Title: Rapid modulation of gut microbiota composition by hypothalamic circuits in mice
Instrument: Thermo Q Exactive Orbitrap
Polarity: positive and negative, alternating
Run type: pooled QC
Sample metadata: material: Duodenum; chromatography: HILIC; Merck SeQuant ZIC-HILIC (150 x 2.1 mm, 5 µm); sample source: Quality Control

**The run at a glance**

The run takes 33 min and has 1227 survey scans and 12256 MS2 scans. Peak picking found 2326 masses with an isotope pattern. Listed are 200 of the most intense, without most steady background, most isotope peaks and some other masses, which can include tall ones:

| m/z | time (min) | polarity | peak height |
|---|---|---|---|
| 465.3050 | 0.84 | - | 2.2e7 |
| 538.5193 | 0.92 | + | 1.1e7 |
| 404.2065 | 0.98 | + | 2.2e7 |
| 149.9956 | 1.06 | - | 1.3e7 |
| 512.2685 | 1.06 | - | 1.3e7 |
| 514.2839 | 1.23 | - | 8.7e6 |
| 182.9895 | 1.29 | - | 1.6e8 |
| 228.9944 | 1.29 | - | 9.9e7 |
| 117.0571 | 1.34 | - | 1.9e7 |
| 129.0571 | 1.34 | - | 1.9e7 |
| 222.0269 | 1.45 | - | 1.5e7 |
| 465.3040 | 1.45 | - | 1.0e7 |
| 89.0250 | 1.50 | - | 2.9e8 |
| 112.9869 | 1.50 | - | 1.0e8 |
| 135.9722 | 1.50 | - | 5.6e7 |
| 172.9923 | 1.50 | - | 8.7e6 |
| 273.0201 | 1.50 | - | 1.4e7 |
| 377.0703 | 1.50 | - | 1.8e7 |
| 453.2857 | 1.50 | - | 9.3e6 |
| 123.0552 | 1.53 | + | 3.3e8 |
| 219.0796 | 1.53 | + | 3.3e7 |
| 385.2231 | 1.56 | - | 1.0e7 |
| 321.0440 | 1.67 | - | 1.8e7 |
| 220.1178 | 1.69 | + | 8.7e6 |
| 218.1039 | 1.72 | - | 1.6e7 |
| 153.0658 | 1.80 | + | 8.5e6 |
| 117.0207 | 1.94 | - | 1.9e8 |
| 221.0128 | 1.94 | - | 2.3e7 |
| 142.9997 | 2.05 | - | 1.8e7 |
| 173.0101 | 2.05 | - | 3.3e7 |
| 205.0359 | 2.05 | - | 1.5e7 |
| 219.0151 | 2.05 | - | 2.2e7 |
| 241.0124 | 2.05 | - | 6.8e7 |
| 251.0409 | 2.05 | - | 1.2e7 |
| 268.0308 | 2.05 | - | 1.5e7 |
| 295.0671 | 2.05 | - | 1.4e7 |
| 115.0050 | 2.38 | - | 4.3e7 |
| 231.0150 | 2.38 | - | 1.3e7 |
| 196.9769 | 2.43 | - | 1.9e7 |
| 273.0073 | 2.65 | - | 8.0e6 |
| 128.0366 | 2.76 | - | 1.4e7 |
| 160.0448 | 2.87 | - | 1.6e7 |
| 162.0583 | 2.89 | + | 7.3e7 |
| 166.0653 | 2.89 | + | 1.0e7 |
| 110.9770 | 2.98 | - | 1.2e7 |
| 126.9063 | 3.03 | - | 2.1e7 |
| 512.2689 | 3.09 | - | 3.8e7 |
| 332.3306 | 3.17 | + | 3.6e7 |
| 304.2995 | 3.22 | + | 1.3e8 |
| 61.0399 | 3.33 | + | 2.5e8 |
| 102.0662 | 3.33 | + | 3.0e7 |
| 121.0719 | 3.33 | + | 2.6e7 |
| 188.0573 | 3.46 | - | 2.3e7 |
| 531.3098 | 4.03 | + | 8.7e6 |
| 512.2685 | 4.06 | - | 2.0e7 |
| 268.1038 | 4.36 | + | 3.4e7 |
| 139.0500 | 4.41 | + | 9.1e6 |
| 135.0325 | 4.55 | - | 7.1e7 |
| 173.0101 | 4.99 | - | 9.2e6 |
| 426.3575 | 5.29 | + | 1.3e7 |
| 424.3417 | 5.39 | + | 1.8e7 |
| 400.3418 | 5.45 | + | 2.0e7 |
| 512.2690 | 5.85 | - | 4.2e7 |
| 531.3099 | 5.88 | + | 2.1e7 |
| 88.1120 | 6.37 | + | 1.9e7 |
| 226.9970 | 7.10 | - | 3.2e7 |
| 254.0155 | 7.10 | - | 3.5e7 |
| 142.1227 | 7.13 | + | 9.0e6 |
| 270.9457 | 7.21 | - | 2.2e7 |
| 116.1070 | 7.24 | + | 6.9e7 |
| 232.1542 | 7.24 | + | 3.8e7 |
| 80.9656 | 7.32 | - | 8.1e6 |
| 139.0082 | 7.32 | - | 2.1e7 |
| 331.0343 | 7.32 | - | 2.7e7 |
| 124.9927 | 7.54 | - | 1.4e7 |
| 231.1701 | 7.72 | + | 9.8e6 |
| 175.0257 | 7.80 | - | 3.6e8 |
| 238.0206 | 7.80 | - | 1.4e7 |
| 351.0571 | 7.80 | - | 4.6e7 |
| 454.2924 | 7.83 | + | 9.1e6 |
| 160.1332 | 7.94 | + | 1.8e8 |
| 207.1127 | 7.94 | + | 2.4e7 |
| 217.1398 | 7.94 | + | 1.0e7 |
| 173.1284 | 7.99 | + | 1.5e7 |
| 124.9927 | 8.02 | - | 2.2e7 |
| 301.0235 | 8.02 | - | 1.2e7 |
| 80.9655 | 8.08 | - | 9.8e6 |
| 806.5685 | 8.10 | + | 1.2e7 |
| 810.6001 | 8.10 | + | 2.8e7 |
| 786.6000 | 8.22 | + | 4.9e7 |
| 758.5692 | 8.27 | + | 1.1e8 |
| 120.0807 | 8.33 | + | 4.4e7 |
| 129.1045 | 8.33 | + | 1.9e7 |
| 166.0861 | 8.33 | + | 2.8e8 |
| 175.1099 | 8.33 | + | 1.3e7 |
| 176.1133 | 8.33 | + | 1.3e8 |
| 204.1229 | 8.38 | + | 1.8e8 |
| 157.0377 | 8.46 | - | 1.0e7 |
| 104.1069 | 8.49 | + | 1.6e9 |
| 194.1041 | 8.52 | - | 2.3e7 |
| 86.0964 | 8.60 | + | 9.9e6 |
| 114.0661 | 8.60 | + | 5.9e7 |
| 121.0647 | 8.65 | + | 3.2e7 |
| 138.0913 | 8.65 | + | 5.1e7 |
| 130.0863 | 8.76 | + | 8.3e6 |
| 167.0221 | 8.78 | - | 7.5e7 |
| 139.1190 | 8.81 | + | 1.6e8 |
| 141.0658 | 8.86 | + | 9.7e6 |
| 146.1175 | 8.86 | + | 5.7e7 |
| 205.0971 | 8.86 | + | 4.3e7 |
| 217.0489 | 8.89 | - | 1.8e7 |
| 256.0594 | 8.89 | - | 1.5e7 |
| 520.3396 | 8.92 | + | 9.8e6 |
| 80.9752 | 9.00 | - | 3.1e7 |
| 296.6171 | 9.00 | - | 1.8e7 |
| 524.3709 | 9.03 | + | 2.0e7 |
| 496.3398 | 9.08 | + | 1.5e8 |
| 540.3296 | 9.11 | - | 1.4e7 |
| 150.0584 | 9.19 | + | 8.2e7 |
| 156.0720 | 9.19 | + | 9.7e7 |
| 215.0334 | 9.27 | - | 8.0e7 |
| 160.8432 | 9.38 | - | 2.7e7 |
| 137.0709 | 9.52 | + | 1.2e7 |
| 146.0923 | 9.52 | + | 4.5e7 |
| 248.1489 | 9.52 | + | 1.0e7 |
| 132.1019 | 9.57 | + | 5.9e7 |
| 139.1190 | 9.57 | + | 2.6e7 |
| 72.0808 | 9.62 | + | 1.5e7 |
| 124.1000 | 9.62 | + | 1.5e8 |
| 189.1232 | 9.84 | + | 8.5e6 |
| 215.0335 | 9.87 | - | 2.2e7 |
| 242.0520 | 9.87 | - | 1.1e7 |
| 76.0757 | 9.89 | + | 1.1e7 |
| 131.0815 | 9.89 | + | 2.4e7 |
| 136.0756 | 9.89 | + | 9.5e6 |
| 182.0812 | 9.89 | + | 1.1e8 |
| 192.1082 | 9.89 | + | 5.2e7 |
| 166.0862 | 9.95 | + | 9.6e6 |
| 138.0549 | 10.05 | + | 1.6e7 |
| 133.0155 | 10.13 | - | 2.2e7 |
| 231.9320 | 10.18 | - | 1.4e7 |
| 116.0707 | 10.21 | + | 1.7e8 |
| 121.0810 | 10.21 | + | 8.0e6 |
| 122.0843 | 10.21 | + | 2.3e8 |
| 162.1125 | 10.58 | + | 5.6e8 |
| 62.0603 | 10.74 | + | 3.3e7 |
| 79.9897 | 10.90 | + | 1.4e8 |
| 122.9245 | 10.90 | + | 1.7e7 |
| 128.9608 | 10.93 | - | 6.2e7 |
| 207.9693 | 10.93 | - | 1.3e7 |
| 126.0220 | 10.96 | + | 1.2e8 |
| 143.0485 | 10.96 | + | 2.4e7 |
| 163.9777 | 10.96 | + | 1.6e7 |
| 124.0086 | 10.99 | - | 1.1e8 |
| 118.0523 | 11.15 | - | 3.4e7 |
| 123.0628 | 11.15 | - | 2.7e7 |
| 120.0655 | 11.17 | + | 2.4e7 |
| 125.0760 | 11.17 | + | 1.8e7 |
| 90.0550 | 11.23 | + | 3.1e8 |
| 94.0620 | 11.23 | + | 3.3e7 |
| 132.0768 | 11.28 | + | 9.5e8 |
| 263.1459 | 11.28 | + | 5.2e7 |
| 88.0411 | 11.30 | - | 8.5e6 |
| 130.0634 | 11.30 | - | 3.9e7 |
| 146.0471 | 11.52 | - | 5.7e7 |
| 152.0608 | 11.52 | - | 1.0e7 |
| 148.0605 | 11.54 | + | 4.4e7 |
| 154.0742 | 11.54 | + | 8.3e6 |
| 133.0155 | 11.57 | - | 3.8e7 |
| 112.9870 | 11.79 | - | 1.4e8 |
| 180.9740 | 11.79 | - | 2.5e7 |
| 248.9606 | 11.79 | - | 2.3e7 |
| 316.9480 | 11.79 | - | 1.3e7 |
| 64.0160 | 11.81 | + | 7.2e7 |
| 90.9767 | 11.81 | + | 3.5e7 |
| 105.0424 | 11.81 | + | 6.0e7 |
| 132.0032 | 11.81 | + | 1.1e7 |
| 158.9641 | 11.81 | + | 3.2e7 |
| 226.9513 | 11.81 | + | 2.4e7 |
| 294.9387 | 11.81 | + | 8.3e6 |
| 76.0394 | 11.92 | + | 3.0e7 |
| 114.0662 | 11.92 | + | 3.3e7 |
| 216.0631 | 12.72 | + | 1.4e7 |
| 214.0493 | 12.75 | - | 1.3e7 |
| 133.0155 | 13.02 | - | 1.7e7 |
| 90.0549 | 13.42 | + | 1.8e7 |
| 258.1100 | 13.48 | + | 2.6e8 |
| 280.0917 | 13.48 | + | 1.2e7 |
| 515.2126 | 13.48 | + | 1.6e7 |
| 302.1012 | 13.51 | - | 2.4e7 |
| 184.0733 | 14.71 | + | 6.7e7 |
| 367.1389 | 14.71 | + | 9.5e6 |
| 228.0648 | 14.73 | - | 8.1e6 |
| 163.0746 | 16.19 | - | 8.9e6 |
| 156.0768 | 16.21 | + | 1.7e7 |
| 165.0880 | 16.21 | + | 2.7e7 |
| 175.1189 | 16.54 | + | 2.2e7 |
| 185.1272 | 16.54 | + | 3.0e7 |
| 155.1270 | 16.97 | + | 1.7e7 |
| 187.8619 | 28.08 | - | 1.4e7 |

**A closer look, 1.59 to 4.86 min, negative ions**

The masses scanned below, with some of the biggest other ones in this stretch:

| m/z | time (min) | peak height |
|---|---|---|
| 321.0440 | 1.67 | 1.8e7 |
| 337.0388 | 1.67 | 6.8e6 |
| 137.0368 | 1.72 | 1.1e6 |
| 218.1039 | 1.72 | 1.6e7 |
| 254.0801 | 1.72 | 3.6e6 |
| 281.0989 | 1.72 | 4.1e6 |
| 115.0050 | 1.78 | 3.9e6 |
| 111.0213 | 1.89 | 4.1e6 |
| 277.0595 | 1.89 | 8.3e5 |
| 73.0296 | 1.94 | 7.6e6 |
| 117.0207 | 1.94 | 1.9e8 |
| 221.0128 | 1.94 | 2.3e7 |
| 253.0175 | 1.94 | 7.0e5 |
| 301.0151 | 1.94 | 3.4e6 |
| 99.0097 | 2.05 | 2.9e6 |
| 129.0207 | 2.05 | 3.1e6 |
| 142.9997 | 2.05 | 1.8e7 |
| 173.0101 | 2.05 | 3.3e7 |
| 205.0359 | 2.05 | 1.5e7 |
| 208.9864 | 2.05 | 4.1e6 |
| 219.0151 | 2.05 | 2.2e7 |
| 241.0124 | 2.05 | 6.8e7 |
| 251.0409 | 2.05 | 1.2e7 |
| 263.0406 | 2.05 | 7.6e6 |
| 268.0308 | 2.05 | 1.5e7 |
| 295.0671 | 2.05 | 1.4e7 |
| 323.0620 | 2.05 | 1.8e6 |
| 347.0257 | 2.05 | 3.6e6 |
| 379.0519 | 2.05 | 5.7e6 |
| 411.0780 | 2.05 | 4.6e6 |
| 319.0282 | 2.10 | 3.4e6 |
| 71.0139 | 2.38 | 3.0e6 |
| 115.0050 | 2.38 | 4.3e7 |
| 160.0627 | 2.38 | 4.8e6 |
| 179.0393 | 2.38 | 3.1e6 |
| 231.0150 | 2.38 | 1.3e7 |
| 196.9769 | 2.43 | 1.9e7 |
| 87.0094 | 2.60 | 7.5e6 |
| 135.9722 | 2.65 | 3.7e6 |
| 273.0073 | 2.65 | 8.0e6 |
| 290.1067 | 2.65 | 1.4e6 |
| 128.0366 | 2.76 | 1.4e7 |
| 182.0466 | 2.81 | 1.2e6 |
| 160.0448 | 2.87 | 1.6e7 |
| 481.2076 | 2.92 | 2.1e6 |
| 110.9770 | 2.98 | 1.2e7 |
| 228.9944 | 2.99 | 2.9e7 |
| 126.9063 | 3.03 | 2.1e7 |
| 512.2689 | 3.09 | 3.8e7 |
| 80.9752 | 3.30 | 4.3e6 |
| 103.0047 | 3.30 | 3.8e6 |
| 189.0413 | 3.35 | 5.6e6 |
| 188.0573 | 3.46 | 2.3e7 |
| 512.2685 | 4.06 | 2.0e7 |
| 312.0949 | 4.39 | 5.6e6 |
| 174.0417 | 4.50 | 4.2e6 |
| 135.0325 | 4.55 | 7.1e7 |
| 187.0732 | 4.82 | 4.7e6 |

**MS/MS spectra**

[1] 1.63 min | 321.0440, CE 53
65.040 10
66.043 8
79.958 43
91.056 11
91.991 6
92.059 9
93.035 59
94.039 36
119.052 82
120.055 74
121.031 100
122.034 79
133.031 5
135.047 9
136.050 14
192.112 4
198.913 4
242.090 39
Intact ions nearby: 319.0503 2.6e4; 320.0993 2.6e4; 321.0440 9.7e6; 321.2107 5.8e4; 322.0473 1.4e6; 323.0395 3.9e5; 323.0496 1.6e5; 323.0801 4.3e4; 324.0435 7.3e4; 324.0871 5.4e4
Likely formula C15H14O6S ([M-H]-, ion C15H13O6S-).

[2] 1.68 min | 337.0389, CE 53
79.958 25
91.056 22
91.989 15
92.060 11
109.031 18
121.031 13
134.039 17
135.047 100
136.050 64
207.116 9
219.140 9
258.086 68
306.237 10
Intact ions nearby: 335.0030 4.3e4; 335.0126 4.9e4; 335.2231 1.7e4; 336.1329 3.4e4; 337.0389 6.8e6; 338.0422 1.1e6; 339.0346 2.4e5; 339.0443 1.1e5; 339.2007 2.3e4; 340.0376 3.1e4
The ion is C15H13O7S-. This scan alone may not settle the call. Much of the strong signal is not assigned to this ion.

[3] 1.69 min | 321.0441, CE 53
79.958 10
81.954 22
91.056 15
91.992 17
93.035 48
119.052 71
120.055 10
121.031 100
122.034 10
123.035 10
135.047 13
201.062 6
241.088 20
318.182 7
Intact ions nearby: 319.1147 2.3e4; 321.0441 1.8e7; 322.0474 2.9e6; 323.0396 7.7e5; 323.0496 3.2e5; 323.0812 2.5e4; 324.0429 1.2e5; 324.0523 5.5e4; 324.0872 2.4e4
The ion is C15H13O6S-.

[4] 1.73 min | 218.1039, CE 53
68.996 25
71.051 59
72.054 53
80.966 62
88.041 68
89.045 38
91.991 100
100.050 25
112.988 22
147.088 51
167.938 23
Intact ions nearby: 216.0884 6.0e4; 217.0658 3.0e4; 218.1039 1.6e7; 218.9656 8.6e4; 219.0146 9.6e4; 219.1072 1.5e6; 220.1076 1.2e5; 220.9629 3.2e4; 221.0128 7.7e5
Likely formula C9H17NO5 ([M-H]-, ion C9H16NO5-).

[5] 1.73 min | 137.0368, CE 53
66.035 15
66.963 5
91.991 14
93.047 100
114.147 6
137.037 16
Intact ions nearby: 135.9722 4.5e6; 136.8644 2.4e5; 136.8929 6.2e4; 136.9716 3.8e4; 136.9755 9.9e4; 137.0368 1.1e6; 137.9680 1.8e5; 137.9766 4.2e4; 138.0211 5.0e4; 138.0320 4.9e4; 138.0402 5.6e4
Precursor loses CO2 to 93.047.

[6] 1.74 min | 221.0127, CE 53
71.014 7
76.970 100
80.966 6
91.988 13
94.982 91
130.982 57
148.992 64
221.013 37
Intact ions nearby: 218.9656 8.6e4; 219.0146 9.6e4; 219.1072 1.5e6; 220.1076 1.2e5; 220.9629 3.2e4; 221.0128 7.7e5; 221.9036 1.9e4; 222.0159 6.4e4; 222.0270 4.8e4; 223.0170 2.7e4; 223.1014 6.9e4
Reads as inorganic or metal-containing ion. Estimated probability 0.80.

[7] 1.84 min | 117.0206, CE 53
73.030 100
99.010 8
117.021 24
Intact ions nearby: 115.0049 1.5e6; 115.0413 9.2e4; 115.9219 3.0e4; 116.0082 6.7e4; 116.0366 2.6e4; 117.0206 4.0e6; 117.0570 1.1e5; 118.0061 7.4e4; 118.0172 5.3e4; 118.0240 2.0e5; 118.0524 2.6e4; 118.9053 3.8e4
Reads as inorganic or metal-containing ion. This scan alone may not settle the call. Estimated probability 0.78.

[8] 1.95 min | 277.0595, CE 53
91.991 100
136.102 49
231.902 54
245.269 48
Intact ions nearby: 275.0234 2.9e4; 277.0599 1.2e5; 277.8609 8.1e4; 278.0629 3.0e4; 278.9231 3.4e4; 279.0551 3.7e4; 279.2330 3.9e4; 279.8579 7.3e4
Tentatively Thymidine, Cc1cn(C2CC(O)C(CO)O2)c(=O)[nH]c1=O or a related isomer (C10H14N2O5, [M+Cl]-). Estimated probability 0.52.
Structure candidates for C10H14N2O5 [M+Cl]-, most likely first: Thymidine, Cc1cn(C2CC(O)C(CO)O2)c(=O)[nH]c1=O (0.48) | something else (0.52)
Peak assignments: 91.991 C2H3ClNO- (C8H11NO4 lost) | 136.102 C8H12N2-•

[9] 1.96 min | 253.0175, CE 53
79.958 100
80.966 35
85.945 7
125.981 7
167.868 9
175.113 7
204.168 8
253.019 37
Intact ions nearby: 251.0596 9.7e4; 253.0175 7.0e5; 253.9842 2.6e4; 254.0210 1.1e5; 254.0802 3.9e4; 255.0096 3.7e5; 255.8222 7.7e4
Likely formula C11H10O5S ([M-H]-, ion C11H9O5S-). Estimated probability 0.98.
Structure candidates for C11H10O5S [M-H]-, most likely first: menadione sulfonic acid, CC1(S(=O)(=O)O)CC(=O)c2ccccc2C1=O (0.46) | 1-hydroxy-2-methyl-4-oxonaphthalene-1-sulfonic acid, CC1=CC(=O)c2ccccc2C1(O)S(=O)(=O)O (0.04) | something else (0.50)
Peak assignments: 80.966 HO3S- (C11H8O2 lost) | 253.019 C11H9O5S- (precursor)

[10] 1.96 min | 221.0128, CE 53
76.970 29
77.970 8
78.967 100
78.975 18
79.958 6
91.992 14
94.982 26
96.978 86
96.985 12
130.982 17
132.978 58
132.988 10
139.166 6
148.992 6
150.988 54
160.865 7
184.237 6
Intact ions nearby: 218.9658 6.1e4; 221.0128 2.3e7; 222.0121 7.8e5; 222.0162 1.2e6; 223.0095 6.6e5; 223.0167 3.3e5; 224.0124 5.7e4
Reads as inorganic or metal-containing ion. Estimated probability 0.80.

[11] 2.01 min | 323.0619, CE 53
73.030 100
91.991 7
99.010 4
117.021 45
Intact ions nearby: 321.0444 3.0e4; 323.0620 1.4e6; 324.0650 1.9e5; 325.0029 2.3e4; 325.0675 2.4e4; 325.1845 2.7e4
The ion is C11H15O11-. Another ion of the same compound would help confirm this. Estimated probability 0.92.
Peak assignments: 73.030 C3H5O2-

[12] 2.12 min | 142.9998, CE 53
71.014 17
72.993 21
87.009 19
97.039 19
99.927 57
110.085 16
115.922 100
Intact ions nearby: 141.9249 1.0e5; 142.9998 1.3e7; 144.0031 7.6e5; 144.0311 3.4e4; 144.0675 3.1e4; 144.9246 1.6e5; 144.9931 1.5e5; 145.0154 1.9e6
No annotation.

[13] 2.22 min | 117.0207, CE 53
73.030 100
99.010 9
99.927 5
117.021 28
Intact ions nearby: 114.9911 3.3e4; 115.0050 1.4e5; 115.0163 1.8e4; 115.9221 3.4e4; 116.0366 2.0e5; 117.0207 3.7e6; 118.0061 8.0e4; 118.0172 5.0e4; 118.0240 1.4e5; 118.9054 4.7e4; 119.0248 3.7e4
Best ion formula, uncertain: C5HN4-. Another ion of the same compound would help confirm this.

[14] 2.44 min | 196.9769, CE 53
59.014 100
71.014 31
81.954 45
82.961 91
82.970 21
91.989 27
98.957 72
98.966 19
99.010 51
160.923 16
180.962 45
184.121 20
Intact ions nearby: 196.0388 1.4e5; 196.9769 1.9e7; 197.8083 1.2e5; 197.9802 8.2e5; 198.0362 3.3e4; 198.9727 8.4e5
Not annotated.

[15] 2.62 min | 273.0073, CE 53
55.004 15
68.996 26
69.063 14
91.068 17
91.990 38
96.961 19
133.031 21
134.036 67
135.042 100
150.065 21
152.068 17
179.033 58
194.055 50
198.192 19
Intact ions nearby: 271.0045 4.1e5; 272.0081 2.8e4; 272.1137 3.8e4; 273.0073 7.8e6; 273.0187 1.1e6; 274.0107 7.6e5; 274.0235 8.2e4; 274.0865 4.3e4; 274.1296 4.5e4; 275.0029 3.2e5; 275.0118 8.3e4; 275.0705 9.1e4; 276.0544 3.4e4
Best ion formula, uncertain: C10H9O7S-. Much of the strong signal is not assigned to this ion.

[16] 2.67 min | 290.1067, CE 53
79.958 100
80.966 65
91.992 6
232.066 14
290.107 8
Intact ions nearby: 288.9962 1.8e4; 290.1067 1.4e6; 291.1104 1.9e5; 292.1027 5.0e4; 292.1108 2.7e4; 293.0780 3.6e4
The ion is C12H20NO5S-. Estimated probability 0.91.
Peak assignments: 80.966 HO3S- | 232.066 C9H14NO4S- (C3H6O lost) | 290.107 C12H20NO5S- (precursor)

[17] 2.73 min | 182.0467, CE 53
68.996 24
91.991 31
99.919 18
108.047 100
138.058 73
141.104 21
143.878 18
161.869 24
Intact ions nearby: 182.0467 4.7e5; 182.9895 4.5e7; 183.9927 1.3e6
Precursor loses CO2 to 138.058, C2H2O3 to 108.047.

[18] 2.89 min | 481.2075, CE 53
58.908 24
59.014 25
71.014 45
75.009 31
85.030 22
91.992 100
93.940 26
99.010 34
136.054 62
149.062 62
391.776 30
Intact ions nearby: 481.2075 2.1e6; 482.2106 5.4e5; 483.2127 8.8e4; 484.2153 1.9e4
Best ion formula, uncertain: C24H33O10-. This scan alone may not settle the call.

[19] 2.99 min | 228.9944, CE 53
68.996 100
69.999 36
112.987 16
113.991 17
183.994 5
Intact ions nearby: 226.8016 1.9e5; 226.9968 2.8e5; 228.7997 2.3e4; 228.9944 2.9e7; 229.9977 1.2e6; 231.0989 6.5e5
The ion is C4H3F6O4-. Estimated probability 0.96. Class: Organooxygen compounds. This scan alone may not settle the call.
Peak assignments: 68.996 CF3- (C3H3F3O4 lost)

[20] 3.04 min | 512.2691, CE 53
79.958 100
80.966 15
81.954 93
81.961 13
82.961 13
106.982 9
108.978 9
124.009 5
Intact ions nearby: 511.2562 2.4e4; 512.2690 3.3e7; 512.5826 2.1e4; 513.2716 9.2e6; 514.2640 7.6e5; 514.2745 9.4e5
Likely formula C26H43NO7S ([M-H]-, ion C26H42NO7S-). Much of the strong signal is not assigned to this ion.

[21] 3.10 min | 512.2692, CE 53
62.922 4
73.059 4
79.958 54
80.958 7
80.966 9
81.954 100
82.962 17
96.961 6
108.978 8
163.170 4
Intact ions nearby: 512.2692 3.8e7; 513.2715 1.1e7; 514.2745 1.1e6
Likely formula C26H43NO7S ([M-H]-, ion C26H42NO7S-). Much of the strong signal is not assigned to this ion.

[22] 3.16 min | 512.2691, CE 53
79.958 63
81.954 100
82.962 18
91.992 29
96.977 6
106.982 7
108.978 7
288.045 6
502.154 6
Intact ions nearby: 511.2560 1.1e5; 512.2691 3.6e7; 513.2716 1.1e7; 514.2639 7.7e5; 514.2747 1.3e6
Likely formula C26H43NO7S ([M-H]-, ion C26H42NO7S-). Much of the strong signal is not assigned to this ion.

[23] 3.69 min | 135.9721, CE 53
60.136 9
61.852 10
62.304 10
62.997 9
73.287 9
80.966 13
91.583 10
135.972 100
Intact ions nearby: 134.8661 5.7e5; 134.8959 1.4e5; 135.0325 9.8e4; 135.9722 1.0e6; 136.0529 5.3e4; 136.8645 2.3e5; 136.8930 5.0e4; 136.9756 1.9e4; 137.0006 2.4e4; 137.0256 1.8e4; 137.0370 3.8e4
Reads as inorganic or metal-containing ion. This scan alone may not settle the call. Estimated probability 0.78.

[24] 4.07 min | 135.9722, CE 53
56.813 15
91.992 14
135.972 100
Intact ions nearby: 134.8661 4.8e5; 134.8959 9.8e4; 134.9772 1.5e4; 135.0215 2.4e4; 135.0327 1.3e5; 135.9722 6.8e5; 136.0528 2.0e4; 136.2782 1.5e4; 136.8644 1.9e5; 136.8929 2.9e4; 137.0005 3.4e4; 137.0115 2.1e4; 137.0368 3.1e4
Reads as inorganic or metal-containing ion. This scan alone may not settle the call. Estimated probability 0.78.

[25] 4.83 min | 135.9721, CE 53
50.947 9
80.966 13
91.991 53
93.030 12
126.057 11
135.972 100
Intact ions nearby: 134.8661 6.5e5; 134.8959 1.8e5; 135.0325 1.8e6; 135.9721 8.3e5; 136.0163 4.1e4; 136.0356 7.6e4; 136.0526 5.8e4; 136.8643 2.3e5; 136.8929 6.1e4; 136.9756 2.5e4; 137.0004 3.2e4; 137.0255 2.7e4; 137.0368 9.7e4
Reads as inorganic or metal-containing ion. This scan alone may not settle the call. Estimated probability 0.78.

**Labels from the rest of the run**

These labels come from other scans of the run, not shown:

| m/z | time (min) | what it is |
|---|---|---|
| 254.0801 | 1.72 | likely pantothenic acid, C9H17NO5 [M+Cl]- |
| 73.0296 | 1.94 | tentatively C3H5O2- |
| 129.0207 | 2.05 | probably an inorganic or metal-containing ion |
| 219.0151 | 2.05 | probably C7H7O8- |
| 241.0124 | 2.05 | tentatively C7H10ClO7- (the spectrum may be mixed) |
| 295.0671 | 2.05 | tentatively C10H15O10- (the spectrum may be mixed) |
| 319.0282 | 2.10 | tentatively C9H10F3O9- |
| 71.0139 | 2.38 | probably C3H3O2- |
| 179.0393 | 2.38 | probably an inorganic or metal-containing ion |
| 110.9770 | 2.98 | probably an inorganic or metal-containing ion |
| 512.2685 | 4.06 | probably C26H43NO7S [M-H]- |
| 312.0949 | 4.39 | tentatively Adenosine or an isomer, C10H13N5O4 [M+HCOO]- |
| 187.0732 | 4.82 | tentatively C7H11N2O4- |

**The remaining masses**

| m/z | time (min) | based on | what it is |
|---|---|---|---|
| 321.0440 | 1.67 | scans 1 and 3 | probably C15H14O6S [M-H]- |
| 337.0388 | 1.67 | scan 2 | probably C15H13O7S- (the spectrum may be mixed) |
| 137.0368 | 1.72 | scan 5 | unknown |
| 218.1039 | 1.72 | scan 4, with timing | probably [M-H]- of the molecule that gives 254.0801 (likely pantothenic acid) |
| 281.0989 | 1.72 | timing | probably [M+NO3]- of the molecule that gives 254.0801 (likely pantothenic acid) |
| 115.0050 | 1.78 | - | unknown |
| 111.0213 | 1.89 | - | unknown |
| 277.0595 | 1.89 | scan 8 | tentatively Thymidine or an isomer, C10H14N2O5 [M+Cl]- |
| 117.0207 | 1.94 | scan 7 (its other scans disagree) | probably an inorganic or metal-containing ion |
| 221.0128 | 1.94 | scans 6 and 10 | probably an inorganic or metal-containing ion |
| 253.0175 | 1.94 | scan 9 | probably C11H10O5S [M-H]- |
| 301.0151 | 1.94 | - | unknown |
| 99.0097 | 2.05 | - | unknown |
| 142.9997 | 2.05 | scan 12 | unknown |
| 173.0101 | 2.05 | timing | probably [M-H]- of the molecule that gives 219.0151 (C6H6O6) |
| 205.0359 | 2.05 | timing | probably [M-H]- of the molecule that gives 241.0124 (tentatively C7H10O7) |
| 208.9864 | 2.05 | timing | probably [M+Cl]- of the molecule that gives 219.0151 (C6H6O6) |
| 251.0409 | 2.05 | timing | probably [M+HCOO]- of the molecule that gives 241.0124 (tentatively C7H10O7) |
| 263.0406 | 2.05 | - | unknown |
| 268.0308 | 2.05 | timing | probably [M+NO3]- of the molecule that gives 241.0124 (tentatively C7H10O7) |
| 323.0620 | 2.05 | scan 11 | probably C11H15O11- |
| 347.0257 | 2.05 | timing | probably [2M-H]- of the molecule that gives 219.0151 (C6H6O6) |
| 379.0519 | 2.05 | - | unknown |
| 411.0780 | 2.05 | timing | probably [2M-H]- of the molecule that gives 241.0124 (tentatively C7H10O7) |
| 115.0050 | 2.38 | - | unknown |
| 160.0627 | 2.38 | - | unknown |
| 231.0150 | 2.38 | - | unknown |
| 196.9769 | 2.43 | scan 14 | unknown |
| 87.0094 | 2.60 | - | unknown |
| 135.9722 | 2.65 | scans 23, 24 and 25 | probably an inorganic or metal-containing ion |
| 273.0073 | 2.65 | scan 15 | tentatively C10H9O7S- (the spectrum may be mixed) |
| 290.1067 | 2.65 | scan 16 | C12H20NO5S- |
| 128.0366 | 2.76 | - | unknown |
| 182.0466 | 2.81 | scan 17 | unknown |
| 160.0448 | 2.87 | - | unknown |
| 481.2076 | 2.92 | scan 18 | tentatively C24H33O10- |
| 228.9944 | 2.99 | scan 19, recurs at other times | probably C4H3F6O4- (perhaps background, or a peak's tail) |
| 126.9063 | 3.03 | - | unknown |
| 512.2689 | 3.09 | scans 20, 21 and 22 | probably C26H43NO7S [M-H]- (the spectrum may be mixed) |
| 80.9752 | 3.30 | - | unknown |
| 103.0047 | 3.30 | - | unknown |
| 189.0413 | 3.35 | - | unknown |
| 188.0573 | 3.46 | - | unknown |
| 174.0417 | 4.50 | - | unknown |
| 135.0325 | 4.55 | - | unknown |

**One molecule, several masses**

- At 1.72 min, 3 masses probably come from one molecule, likely pantothenic acid (C9H17NO5): 254.0801 [M+Cl]-, 218.1039 [M-H]- and 281.0989 [M+NO3]-.
- At 2.05 min, 5 masses probably come from one molecule, C7H10O7: 241.0124 [M+Cl]-, 205.0359 [M-H]-, 251.0409 [M+HCOO]-, 268.0308 [M+NO3]- and 411.0780 [2M-H]-.
- At 2.05 min, 4 masses probably come from one molecule, C6H6O6: 219.0151 [M+HCOO]-, 173.0101 [M-H]-, 208.9864 [M+Cl]- and 347.0257 [2M-H]-.